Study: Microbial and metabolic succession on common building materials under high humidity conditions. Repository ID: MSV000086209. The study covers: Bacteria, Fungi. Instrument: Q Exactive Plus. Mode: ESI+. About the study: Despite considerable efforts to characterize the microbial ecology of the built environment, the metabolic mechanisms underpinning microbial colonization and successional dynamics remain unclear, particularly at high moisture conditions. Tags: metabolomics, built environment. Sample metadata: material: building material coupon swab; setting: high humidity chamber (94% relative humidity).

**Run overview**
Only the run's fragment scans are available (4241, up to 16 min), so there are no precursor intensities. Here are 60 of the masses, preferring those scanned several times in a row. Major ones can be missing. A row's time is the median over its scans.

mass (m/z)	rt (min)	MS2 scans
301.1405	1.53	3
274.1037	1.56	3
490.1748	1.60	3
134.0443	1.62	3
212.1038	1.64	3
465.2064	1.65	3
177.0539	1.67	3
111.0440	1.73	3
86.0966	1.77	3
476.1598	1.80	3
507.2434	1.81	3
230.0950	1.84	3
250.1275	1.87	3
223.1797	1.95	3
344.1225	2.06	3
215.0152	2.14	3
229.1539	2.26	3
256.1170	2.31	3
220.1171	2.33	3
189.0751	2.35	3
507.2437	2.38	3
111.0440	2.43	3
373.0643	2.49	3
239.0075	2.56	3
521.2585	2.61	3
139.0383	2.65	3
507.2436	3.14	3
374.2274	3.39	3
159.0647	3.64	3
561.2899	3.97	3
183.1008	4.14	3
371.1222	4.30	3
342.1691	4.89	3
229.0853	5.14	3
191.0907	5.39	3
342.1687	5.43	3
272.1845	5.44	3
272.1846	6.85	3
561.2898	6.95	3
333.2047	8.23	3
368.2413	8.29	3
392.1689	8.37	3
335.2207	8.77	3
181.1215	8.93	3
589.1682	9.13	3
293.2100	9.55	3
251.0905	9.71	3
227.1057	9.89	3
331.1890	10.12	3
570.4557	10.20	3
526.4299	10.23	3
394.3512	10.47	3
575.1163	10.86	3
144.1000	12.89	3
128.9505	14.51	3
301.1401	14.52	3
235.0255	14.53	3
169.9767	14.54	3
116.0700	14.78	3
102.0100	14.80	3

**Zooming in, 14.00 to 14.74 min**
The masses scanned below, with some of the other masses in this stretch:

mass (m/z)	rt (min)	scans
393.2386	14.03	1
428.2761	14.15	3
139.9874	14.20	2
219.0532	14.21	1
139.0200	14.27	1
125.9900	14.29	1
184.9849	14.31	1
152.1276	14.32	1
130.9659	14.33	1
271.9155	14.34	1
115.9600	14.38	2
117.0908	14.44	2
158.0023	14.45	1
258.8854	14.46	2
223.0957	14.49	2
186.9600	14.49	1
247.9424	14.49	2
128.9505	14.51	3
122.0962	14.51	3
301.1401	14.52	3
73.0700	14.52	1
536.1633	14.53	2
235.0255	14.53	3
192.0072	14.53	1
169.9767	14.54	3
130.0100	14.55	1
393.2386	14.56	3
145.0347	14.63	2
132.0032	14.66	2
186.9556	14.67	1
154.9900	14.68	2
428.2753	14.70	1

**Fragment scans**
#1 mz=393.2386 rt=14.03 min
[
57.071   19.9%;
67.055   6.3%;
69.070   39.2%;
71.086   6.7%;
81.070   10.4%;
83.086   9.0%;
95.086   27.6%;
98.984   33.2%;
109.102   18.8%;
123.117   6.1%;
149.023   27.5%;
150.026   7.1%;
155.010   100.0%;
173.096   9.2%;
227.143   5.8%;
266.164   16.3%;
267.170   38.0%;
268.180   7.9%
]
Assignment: Likely formula C19H37O6P ([M+H]+, ion C19H38O6P+).
Fragment ions: 227.143 C16H19O+ | 173.096 C12H13O+ | 155.010 C3H8O5P+ | 149.023 C8H5O3+ | 123.117 C9H15+ | 109.102 C8H13+ | 98.984 H4O4P+ | 95.086 C7H11+ | 83.086 C6H11+ | 81.070 C6H9+ | 71.086 C5H11+ | 69.070 C5H9+ | 67.055 C5H7+ | 57.071 C4H9+
Structure candidates for C19H37O6P [M+H]+, most likely first: CPA(16:0/0:0), CCCCCCCCCCCCCCCC(=O)OCC1COP(=O)(O)O1: 38% | none of these: 62%

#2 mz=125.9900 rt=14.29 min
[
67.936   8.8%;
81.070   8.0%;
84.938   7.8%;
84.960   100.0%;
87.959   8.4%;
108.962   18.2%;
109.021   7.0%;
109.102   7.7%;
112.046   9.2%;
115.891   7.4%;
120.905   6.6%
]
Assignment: Reads as inorganic or metal-containing ion.

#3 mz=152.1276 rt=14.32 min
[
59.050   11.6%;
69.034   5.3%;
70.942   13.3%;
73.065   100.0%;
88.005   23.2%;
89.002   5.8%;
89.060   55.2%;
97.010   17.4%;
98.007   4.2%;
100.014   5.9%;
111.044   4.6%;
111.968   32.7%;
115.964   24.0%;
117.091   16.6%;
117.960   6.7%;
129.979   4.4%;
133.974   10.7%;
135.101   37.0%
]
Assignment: Tentatively 2-(2-Ethoxyethoxy)ethanol, CCOCCOCCO (C6H14O3, [M+NH4]+). Class: Organooxygen compounds.
Fragment ions: 135.101 C6H15O3+ | 117.091 C6H13O2+ | 89.060 C4H9O2+ | 73.065 C4H9O+ | 69.034 C4H5O+ | 59.050 C3H7O+
Structure candidates for C6H14O3 [M+NH4]+, most likely first: 2-(2-Ethoxyethoxy)ethanol, CCOCCOCCO: 64% | none of these: 36%

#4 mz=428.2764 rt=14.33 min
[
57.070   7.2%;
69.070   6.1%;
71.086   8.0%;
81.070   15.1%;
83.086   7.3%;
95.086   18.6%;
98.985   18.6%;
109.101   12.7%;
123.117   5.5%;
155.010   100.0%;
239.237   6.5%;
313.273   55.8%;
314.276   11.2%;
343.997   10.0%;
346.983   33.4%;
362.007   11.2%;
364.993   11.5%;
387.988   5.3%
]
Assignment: A weak lead: LPA 16:0, C19H39O7P, [M+NH4]+.
Fragment ions: 239.237 C16H31O+ | 155.010 C3H8O5P+ | 123.117 C9H15+ | 109.101 C8H13+ | 98.985 H4O4P+ | 95.086 C7H11+ | 83.086 C6H11+ | 81.070 C6H9+ | 71.086 C5H11+ | 69.070 C5H9+ | 57.070 C4H9+

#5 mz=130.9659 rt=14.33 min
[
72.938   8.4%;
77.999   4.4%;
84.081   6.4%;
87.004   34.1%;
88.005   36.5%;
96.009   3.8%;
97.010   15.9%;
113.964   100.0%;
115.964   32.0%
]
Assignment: Reads as iron adduct ion (FeC2H5NO2+). A better scan would help confirm this.

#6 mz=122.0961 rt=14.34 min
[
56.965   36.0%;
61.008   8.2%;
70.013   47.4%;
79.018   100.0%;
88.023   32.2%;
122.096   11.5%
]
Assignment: Best ion formula, uncertain: C8H12N+. This spectrum alone may not be enough to confirm it. Much of the strong signal is not assigned to this ion.

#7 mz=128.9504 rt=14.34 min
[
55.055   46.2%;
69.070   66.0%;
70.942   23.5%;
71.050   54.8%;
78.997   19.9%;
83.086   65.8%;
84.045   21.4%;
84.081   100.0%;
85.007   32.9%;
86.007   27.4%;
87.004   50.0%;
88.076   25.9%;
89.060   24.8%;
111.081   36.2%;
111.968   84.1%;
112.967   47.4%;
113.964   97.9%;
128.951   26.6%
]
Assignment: Unassigned.

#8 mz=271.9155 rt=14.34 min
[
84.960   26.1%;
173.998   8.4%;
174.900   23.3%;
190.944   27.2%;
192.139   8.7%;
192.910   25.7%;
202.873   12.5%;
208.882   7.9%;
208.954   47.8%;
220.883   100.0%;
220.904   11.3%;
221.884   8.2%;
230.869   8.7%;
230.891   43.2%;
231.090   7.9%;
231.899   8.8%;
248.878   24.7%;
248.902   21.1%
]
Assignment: Reads as inorganic or metal-containing ion.

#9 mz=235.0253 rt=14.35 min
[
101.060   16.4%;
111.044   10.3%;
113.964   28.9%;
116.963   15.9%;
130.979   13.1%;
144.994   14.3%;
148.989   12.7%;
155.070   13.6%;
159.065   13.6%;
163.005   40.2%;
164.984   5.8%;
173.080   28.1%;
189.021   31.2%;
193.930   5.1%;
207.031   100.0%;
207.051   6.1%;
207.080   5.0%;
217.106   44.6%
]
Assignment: Reads as iron adduct ion (FeC7H15O5+).

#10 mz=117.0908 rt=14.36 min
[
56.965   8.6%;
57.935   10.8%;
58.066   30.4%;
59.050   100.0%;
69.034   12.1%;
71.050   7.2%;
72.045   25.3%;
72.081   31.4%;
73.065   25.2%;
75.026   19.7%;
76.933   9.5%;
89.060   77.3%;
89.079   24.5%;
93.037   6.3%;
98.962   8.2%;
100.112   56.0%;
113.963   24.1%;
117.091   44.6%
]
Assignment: Best ion formula, uncertain: C6H13O2+. May be an in-source fragment.

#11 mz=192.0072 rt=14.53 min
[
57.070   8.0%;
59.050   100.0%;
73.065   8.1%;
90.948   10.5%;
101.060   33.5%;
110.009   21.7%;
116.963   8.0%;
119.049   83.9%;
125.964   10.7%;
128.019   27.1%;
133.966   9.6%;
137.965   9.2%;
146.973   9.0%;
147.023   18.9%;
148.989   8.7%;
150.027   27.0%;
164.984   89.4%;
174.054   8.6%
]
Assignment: By mass alone: 59.050 C3H7O+.

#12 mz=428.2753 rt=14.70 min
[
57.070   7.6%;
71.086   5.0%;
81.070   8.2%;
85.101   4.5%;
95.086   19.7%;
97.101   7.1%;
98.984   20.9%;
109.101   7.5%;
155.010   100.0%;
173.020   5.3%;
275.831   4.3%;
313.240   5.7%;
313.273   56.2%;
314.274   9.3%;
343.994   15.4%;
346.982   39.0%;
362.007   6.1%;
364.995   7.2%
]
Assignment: A weak lead: LPA 16:0, C19H39O7P, [M+NH4]+.
Fragment ions: 155.010 C3H8O5P+ | 109.101 C8H13+ | 98.984 H4O4P+ | 97.101 C7H13+ | 95.086 C7H11+ | 85.101 C6H13+ | 81.070 C6H9+ | 71.086 C5H11+ | 57.070 C4H9+

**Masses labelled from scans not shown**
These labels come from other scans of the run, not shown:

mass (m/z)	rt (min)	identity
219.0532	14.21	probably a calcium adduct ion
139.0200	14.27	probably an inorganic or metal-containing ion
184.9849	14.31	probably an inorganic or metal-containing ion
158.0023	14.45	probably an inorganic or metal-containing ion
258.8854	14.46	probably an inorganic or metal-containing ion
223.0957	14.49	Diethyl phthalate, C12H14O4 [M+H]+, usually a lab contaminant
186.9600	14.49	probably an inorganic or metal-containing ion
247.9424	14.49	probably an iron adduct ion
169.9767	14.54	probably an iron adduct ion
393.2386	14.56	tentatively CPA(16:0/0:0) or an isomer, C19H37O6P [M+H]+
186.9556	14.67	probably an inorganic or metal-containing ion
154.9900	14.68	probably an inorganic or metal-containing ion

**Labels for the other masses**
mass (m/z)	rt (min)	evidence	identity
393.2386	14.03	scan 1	probably C19H37O6P [M+H]+
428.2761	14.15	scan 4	tentatively LPA 16:0, C19H39O7P [M+NH4]+
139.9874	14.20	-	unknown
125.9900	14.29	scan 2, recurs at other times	probably an inorganic or metal-containing ion (perhaps background, or a peak's tail)
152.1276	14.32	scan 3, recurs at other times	tentatively 2-(2-Ethoxyethoxy)ethanol, C6H14O3 [M+NH4]+, usually a lab contaminant (perhaps background, or a peak's tail)
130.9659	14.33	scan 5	probably an iron adduct ion
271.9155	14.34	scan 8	probably an inorganic or metal-containing ion
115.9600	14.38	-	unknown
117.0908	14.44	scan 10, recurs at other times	tentatively C6H13O2+ (perhaps background, or a peak's tail)
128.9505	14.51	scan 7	unknown
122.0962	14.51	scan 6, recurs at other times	tentatively C8H12N+ (the spectrum may be mixed) (perhaps background, or a peak's tail)
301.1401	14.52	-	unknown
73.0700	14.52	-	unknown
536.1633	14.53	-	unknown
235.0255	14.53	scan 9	probably an iron adduct ion
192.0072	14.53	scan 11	unknown
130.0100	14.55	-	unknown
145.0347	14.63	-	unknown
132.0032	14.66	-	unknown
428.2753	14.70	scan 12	tentatively LPA 16:0, C19H39O7P [M+NH4]+